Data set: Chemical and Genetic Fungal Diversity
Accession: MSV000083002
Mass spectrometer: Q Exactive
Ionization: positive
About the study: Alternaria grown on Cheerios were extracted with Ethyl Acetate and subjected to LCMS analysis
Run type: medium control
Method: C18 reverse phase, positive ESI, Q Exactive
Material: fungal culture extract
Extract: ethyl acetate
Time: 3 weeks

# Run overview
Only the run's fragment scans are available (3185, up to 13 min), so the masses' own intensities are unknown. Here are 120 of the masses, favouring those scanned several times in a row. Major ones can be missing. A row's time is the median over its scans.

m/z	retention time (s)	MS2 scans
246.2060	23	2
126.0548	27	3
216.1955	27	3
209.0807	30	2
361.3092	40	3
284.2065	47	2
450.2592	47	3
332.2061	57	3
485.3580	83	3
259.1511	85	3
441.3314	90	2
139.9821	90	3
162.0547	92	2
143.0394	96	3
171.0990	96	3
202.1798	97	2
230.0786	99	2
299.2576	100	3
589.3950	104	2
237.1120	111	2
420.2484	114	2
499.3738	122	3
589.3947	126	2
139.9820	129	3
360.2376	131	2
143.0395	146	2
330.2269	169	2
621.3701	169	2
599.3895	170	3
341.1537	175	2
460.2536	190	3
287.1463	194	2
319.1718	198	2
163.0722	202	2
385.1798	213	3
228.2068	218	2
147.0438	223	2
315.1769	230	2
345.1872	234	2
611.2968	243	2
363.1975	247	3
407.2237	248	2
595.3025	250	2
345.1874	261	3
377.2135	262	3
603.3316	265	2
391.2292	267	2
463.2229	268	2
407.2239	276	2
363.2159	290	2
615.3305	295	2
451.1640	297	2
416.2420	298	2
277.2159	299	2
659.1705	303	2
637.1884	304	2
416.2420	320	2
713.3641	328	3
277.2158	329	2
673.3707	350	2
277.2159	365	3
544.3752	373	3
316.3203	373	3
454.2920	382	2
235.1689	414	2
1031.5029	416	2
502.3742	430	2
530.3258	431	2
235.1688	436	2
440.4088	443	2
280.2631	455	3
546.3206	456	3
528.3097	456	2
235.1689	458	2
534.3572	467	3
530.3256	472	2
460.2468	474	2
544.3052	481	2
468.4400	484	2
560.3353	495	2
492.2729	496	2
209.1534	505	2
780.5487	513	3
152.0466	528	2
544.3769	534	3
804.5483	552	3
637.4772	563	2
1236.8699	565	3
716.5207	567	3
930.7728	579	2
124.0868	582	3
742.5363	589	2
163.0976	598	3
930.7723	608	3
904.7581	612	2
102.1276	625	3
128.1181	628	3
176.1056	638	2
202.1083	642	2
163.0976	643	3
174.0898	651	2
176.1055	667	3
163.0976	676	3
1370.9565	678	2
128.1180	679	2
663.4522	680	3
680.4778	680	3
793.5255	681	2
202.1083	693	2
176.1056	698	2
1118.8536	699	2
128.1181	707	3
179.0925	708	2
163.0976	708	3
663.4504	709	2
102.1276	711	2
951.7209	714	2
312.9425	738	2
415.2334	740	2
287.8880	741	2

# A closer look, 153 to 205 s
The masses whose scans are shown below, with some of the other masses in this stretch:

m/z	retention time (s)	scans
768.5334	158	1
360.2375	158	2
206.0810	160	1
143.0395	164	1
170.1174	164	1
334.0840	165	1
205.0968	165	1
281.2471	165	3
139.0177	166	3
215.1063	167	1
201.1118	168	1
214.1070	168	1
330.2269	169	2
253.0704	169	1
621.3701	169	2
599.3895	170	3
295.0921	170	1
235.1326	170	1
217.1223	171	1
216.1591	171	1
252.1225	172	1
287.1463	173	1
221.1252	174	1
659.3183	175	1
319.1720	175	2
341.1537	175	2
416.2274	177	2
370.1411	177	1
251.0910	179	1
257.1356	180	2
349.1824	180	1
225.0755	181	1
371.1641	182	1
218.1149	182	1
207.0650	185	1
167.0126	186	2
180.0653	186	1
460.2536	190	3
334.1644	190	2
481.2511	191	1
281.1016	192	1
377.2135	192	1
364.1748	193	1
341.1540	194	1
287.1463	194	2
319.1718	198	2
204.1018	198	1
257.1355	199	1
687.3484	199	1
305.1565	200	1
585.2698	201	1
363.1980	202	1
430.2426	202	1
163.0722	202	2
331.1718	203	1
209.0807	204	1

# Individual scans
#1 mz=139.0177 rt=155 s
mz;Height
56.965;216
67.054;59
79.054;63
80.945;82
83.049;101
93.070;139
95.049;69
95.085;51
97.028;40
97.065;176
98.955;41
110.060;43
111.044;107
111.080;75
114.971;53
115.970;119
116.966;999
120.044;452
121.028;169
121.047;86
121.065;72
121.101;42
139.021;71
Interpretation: No confident formula. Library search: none.

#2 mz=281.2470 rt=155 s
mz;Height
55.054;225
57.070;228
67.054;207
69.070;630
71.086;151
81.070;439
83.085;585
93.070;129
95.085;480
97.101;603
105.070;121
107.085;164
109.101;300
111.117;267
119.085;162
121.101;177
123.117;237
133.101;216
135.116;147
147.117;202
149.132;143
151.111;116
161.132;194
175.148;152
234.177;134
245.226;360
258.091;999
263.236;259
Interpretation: The ion is C18H33O2+. Confidence 1.00.
Peak assignments: 55.054 = C4H7+; 57.070 = C4H9+; 67.054 = C5H7+; 69.070 = C5H9+; 71.086 = C5H11+; 81.070 = C6H9+; 83.085 = C6H11+; 93.070 = C7H9+; 95.085 = C7H11+; 97.101 = C7H13+; 105.070 = C8H9+; 107.085 = C8H11+; 109.101 = C8H13+; 111.117 = C8H15+; 119.085 = C9H11+; 121.101 = C9H13+; 123.117 = C9H15+; 133.101 = C10H13+; 135.116 = C10H15+; 147.117 = C11H15+; 149.132 = C11H17+; 151.111 = C10H15O+; 245.226 = C18H29+ loss of 2 H2O; 263.236 = C18H31O+ loss of H2O

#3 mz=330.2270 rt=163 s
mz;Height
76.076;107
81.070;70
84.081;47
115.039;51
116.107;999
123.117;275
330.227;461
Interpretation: C17H32NO5+; most likely C17H31NO5 as [M+H]+. No structure assigned. Confidence 0.97. Class: Fatty Acyls.
Peak assignments: 76.076 = C3H10NO+; 81.070 = C6H9+; 84.081 = C5H10N+; 115.039 = C5H7O3+; 116.107 = C6H14NO+; 123.117 = C9H15+; 330.227 = C17H32NO5+ (precursor)
Candidates for C17H31NO5 [M+H]+, with the chance of each: COCCN1C(C)(C)CC(OC(=O)CCCC(=O)O)CC1(C)C (in silico) 0.09; COCCN1C(C)(C)CC(OC(=O)CCC(=O)OC)CC1(C)C (in silico) 0.06; none of these 0.85

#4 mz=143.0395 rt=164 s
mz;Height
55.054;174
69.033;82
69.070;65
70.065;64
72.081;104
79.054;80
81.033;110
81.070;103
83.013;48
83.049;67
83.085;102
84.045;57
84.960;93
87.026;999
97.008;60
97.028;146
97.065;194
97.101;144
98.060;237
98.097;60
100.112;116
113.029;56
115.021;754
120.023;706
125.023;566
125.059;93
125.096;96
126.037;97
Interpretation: By mass alone: 98.060 C5H8NO+, 97.065 C6H9O+, 84.045 C4H6NO+, 83.049 C5H7O+, 81.070 C6H9+, 81.033 C5H5O+, 79.054 C6H7+, 70.065 C4H8N+, 69.070 C5H9+, 69.033 C4H5O+. No confident formula. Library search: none.

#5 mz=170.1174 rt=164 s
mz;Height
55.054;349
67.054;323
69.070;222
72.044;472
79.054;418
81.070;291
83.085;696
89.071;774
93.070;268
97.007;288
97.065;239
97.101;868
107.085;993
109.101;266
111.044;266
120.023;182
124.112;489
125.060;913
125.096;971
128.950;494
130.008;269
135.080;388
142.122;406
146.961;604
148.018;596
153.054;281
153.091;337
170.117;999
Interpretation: The ion is C9H16NO2+. Confidence 1.00.
Peak assignments: 55.054 = C4H7+; 67.054 = C5H7+; 69.070 = C5H9+; 72.044 = C3H6NO+ loss of C6H10O; 79.054 = C6H7+ loss of C3H9NO2; 81.070 = C6H9+ loss of C3H7NO2; 83.085 = C6H11+ loss of C3H5NO2; 93.070 = C7H9+ loss of C2H7NO2; 97.065 = C6H9O+ loss of C3H7NO; 97.101 = C7H13+ loss of C2H3NO2; 107.085 = C8H11+ loss of CH5NO2; 109.101 = C8H13+ loss of CH3NO2; 111.044 = C6H7O2+ loss of C3H9N; 124.112 = C8H14N+ loss of CH2O2; 125.060 = C7H9O2+ loss of C2H7N; 125.096 = C8H13O+ loss of CH3NO; 135.080 = C9H11O+ loss of H2O + NH3; 142.122 = C8H16NO+ loss of CO; 153.091 = C9H13O2+ loss of NH3; 170.117 = C9H16NO2+ (precursor)

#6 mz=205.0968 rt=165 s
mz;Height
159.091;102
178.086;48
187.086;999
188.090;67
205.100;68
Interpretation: C11H13N2O2+; most likely C11H12N2O2 as [M+H]+. No structure assigned. Confidence 0.72.
Peak assignments: 159.091 = C10H11N2+ loss of CH2O2; 178.086 = C10H12NO2+ loss of HCN; 187.086 = C11H11N2O+ loss of H2O
Candidates for C11H12N2O2 [M+H]+, with the chance of each: 4-(1H-benzimidazol-2-yl)butanoic acid, O=C(O)CCCc1nc2ccccc2[nH]1 0.21; none of these 0.79

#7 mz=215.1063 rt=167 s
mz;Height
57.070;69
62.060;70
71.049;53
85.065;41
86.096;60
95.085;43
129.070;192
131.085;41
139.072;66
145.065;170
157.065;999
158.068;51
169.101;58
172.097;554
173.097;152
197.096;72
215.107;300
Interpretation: The ion is C14H15O2+. Confidence 1.00.
Peak assignments: 57.070 = C4H9+; 71.049 = C4H7O+; 85.065 = C5H9O+; 95.085 = C7H11+; 129.070 = C10H9+ loss of C4H6O2; 131.085 = C10H11+ loss of C4H4O2; 145.065 = C10H9O+ loss of C4H6O; 157.065 = C11H9O+ loss of C3H6O; 169.101 = C13H13+ loss of CH2O2; 197.096 = C14H13O+ loss of H2O; 215.107 = C14H15O2+ (precursor)

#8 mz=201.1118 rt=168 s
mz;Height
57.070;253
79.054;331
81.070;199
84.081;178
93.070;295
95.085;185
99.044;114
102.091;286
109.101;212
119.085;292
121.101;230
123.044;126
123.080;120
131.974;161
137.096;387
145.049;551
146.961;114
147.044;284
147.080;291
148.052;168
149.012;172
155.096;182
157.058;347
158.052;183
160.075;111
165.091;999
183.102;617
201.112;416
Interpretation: Losses from the precursor: H2O to 183.102, 2 H2O to 165.091, C4H8 to 145.049, CH2O2 + H2O to 137.096. By mass alone: 145.049 C6H9O4+, 137.096 C9H13O+, 123.080 C8H11O+, 121.101 C9H13+, 109.101 C8H13+, 99.044 C5H7O2+, 95.085 C7H11+, 93.070 C7H9+, 84.081 C5H10N+, 81.070 C6H9+, 79.054 C6H7+, 57.070 C4H9+. No confident formula. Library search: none.

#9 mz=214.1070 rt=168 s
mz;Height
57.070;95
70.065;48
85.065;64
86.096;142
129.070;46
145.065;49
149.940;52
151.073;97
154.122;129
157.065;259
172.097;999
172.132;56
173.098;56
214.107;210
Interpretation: C10H16NO4+; most likely C10H15NO4 as [M+H]+. No structure assigned. Confidence 0.82.
Peak assignments: 57.070 = C4H9+; 70.065 = C4H8N+; 85.065 = C5H9O+; 86.096 = C5H12N+; 172.097 = C8H14NO3+ loss of C2H2O; 214.107 = C10H16NO4+ (precursor)

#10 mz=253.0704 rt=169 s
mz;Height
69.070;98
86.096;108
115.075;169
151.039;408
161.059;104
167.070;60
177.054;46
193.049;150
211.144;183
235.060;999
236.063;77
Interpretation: Formula C12H12O6 ([M+H]+), rings plus double bonds: 7. No structure assigned.
Peak assignments: 69.070 = C5H9+; 151.039 = C8H7O3+; 161.059 = C10H9O2+ loss of C2H4O4; 167.070 = C9H11O3+ loss of C3H2O3; 177.054 = C10H9O3+ loss of C2H4O3; 193.049 = C10H9O4+ loss of C2H4O2; 235.060 = C12H11O5+ loss of H2O

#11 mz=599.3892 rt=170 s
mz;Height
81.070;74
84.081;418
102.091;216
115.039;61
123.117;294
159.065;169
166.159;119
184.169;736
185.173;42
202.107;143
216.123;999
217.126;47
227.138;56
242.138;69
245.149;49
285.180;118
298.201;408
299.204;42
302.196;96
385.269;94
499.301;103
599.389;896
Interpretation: Tentative composition C31H55N2O9+. Confidence 0.67.
Peak assignments: 81.070 = C6H9+; 84.081 = C5H10N+; 102.091 = C5H12NO+; 115.039 = C5H7O3+; 123.117 = C9H15+; 159.065 = C7H11O4+; 166.159 = C11H20N+; 184.169 = C11H22NO+; 202.107 = C9H16NO4+; 216.123 = C10H18NO4+; 227.138 = C11H19N2O3+; 242.138 = C12H20NO4+; 245.149 = C11H21N2O4+; 285.180 = C14H25N2O4+; 298.201 = C16H28NO4+; 302.196 = C15H28NO5+; 385.269 = C20H37N2O5+; 499.301 = C25H43N2O8+; 599.389 = C31H55N2O9+ (precursor)

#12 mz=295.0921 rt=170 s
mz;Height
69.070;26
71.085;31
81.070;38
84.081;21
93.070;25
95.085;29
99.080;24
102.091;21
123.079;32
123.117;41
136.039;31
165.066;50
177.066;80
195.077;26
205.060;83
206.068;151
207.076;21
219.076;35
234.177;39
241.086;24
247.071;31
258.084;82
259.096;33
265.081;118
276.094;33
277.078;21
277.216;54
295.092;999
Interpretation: Tentative composition C13H15N2O6+. Confidence 0.78.
Peak assignments: 69.070 = C5H9+; 71.085 = C5H11+; 81.070 = C6H9+; 84.081 = C5H10N+; 93.070 = C7H9+; 95.085 = C7H11+; 99.080 = C6H11O+; 136.039 = C7H6NO2+; 165.066 = C8H9N2O2+; 177.066 = C9H9N2O2+; 195.077 = C9H11N2O3+; 205.060 = C10H9N2O3+ loss of C3H6O3; 206.068 = C10H10N2O3+•; 207.076 = C10H11N2O3+ loss of C3H4O3; 219.076 = C11H11N2O3+ loss of C2H4O3; 247.071 = C12H11N2O4+ loss of CH4O2; 265.081 = C12H13N2O5+ loss of CH2O; 295.092 = C13H15N2O6+ (precursor)

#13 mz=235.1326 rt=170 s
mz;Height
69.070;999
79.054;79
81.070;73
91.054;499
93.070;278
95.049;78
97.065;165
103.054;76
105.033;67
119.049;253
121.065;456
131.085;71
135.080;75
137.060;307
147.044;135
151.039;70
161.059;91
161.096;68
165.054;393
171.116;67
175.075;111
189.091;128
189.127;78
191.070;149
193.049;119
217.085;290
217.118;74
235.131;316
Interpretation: The ion is C14H19O3+. Confidence 1.00.
Peak assignments: 69.070 = C5H9+; 79.054 = C6H7+; 81.070 = C6H9+; 91.054 = C7H7+; 93.070 = C7H9+; 95.049 = C6H7O+; 97.065 = C6H9O+; 103.054 = C8H7+; 105.033 = C7H5O+; 119.049 = C8H7O+; 121.065 = C8H9O+; 131.085 = C10H11+; 135.080 = C9H11O+; 137.060 = C8H9O2+ loss of C6H10O; 147.044 = C9H7O2+ loss of C5H12O; 151.039 = C8H7O3+ loss of C6H12; 161.059 = C10H9O2+ loss of C4H10O; 161.096 = C11H13O+ loss of C3H6O2; 165.054 = C9H9O3+ loss of C5H10; 171.116 = C13H15+ loss of CH2O2 + H2O; 175.075 = C11H11O2+ loss of C3H8O; 189.091 = C12H13O2+ loss of C2H6O; 189.127 = C13H17O+ loss of CH2O2; 191.070 = C11H11O3+ loss of C3H8; 235.131 = C14H19O3+ (precursor)

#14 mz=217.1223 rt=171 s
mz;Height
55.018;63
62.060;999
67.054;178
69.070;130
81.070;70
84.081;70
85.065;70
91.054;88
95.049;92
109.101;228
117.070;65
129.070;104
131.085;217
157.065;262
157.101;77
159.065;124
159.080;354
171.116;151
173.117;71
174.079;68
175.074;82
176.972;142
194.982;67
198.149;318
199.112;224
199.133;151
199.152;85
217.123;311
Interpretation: Tentative composition C14H17O2+. Confidence 0.79.
Peak assignments: 55.018 = C3H3O+; 67.054 = C5H7+; 69.070 = C5H9+; 81.070 = C6H9+; 85.065 = C5H9O+; 91.054 = C7H7+; 95.049 = C6H7O+; 109.101 = C8H13+; 117.070 = C9H9+; 129.070 = C10H9+ loss of C4H8O2; 131.085 = C10H11+ loss of C4H6O2; 157.065 = C11H9O+ loss of C3H8O; 157.101 = C12H13+ loss of C2H4O2; 159.080 = C11H11O+ loss of C3H6O; 171.116 = C13H15+ loss of CH2O2; 175.074 = C11H11O2+ loss of C3H6; 199.112 = C14H15O+ loss of H2O; 217.123 = C14H17O2+ (precursor)

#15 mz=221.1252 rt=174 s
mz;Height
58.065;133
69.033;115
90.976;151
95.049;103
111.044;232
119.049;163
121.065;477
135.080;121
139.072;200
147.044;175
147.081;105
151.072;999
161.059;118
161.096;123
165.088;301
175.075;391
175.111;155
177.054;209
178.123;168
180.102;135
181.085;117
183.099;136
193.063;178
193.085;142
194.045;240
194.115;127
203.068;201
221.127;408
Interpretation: Losses from the precursor: HCN to 194.115. By mass alone: 111.044 C6H7O2+, 95.049 C6H7O+, 69.033 C4H5O+, 58.065 C3H8N+. No confident formula. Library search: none.

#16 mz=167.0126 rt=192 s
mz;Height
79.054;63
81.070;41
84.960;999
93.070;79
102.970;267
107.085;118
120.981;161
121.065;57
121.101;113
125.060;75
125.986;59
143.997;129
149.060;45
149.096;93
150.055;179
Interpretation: Likely inorganic or metal-containing ion. This scan alone may not settle the call. Confidence 0.78.

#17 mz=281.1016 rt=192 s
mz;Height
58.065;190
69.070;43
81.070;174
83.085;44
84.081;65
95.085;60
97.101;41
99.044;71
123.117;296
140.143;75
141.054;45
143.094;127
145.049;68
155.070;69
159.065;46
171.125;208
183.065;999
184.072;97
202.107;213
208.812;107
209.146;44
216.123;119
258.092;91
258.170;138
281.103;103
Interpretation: C14H17O6+; most likely C14H16O6 as [M+H]+. No structure assigned.

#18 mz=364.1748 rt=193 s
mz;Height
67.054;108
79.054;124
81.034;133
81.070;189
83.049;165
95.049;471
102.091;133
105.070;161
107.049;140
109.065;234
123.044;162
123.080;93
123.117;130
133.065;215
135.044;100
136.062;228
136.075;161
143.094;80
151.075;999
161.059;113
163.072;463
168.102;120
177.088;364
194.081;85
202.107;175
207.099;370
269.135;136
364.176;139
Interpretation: Tentative composition C19H26NO6+. Confidence 0.78.
Peak assignments: 67.054 = C5H7+; 79.054 = C6H7+; 81.034 = C5H5O+; 81.070 = C6H9+; 83.049 = C5H7O+; 95.049 = C6H7O+; 102.091 = C5H12NO+; 105.070 = C8H9+; 107.049 = C7H7O+; 109.065 = C7H9O+; 123.044 = C7H7O2+; 123.080 = C8H11O+; 123.117 = C9H15+; 133.065 = C9H9O+; 135.044 = C8H7O2+; 136.075 = C8H10NO+; 151.075 = C9H11O2+; 161.059 = C10H9O2+; 168.102 = C9H14NO2+; 194.081 = C10H12NO3+; 202.107 = C9H16NO4+; 364.176 = C19H26NO6+ (precursor)

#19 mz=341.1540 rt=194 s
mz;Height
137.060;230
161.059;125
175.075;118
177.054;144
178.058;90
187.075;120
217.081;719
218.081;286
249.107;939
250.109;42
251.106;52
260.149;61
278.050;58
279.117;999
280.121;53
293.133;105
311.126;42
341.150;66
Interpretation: C11H22N6NaO5+; most likely C11H22N6O5 as [M+Na]+. No structure assigned. This scan alone may not settle the call. Confidence 0.71.
Peak assignments: 249.107 = C8H14N6NaO2+ loss of C3H8O3; 279.117 = C9H16N6NaO3+ loss of C2H6O2; 293.133 = C10H18N6NaO3+ loss of CH4O2
Candidates for C11H22N6O5 [M+Na]+, with the chance of each: COCNc1nc(N(CO)COC)nc(N(CO)COC)n1 0.15; COCN(CO)c1nc(NCO)nc(N(COC)COC)n1 0.13; none of these 0.72

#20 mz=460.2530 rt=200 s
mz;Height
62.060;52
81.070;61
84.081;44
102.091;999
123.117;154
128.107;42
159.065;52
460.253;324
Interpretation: Tentative composition C22H38NO9+. This scan alone may not settle the call. Confidence 0.78.
Peak assignments: 62.060 = C2H8NO+; 81.070 = C6H9+; 84.081 = C5H10N+; 102.091 = C5H12NO+; 123.117 = C9H15+; 128.107 = C7H14NO+; 159.065 = C7H11O4+; 460.253 = C22H38NO9+ (precursor)

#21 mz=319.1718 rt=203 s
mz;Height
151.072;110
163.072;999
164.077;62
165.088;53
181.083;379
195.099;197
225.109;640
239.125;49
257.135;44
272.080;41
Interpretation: Elutes with scan 19, and the two masses fit one molecule, C11H22N6O5, as [M+Na]+ there and [M+H]+ here. Tentatively COCN(CO)c1nc(NCO)nc(N(COC)COC)n1 or a related isomer (C11H22N6O5, [M+H]+). Confidence 0.52.
Peak assignments: 163.072 = C6H7N6+; 165.088 = C6H9N6+; 225.109 = C8H13N6O2+; 239.125 = C9H15N6O2+; 257.135 = C9H17N6O3+ loss of C2H6O2
Candidates for C11H22N6O5 [M+H]+, with the chance of each: COCN(CO)c1nc(NCO)nc(N(COC)COC)n1 0.30; COCNc1nc(N(CO)COC)nc(N(CO)COC)n1 0.24; none of these 0.46

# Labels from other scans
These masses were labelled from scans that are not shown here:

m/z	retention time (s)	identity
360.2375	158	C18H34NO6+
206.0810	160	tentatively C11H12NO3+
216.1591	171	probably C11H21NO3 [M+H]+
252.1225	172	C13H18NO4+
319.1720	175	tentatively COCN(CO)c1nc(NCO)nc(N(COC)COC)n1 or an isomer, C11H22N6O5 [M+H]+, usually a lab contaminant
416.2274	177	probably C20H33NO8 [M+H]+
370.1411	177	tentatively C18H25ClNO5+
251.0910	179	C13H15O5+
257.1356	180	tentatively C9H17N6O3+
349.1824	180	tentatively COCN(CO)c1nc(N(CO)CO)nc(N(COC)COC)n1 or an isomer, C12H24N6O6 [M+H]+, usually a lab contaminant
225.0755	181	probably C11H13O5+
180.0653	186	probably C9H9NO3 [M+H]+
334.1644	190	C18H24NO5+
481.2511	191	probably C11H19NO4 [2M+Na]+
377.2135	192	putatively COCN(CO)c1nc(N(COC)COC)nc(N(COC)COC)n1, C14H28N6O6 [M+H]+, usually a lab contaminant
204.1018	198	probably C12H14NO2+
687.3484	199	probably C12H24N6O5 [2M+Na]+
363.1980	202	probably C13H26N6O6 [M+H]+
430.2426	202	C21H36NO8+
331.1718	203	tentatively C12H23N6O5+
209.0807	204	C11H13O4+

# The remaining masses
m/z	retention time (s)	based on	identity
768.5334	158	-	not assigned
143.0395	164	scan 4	not assigned
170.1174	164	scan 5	C9H16NO2+
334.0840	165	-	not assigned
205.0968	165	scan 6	probably C11H12N2O2 [M+H]+
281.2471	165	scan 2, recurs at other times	C18H33O2+ (perhaps background, or a peak's tail)
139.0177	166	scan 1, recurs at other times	not assigned (perhaps background, or a peak's tail)
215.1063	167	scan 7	C14H15O2+
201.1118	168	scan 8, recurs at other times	not assigned (perhaps background, or a peak's tail)
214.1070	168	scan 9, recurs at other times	probably C10H15NO4 [M+H]+ (perhaps background, or a peak's tail)
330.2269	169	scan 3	probably C17H31NO5 [M+H]+
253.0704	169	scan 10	probably C12H12O6 [M+H]+
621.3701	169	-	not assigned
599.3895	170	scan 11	tentatively C31H55N2O9+
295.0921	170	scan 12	tentatively C13H15N2O6+
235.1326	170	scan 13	C14H19O3+
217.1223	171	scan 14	tentatively C14H17O2+
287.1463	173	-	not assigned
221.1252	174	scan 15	not assigned
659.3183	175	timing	probably [2M+Na]+ of the molecule that gives 319.1720 (tentatively COCN(CO)c1nc(NCO)nc(N(COC)COC)n1 or an isomer), usually a lab contaminant
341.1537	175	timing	probably [M+Na]+ of the molecule that gives 319.1720 (tentatively COCN(CO)c1nc(NCO)nc(N(COC)COC)n1 or an isomer), usually a lab contaminant
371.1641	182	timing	probably [M+Na]+ of the molecule that gives 349.1824 (tentatively COCN(CO)c1nc(N(CO)CO)nc(N(COC)COC)n1 or an isomer), usually a lab contaminant
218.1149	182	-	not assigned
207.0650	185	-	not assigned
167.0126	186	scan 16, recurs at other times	probably an inorganic or metal-containing ion (perhaps background, or a peak's tail)
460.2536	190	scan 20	tentatively C22H38NO9+
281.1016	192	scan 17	probably C14H16O6 [M+H]+
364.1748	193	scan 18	tentatively C19H26NO6+
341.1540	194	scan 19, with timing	probably [M+Na]+ of the molecule that gives 319.1718 (tentatively COCN(CO)c1nc(NCO)nc(N(COC)COC)n1 or an isomer), usually a lab contaminant
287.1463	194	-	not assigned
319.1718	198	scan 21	tentatively COCN(CO)c1nc(NCO)nc(N(COC)COC)n1 or an isomer, C11H22N6O5 [M+H]+, usually a lab contaminant
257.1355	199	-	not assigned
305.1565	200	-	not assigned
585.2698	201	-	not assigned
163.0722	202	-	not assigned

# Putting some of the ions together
- At 175 s, 3 masses probably come from one molecule, tentatively COCN(CO)c1nc(NCO)nc(N(COC)COC)n1 or an isomer (C11H22N6O5), usually a lab contaminant: 319.1720 [M+H]+, 341.1537 [M+Na]+ and 659.3183 [2M+Na]+.
- At 180 s, 2 masses probably come from one molecule, tentatively COCN(CO)c1nc(N(CO)CO)nc(N(COC)COC)n1 or an isomer (C12H24N6O6), usually a lab contaminant: 349.1824 [M+H]+ and 371.1641 [M+Na]+.
- At 198 s, 2 masses probably come from one molecule, tentatively COCN(CO)c1nc(NCO)nc(N(COC)COC)n1 or an isomer (C11H22N6O5), usually a lab contaminant: 319.1718 [M+H]+ and 341.1540 [M+Na]+.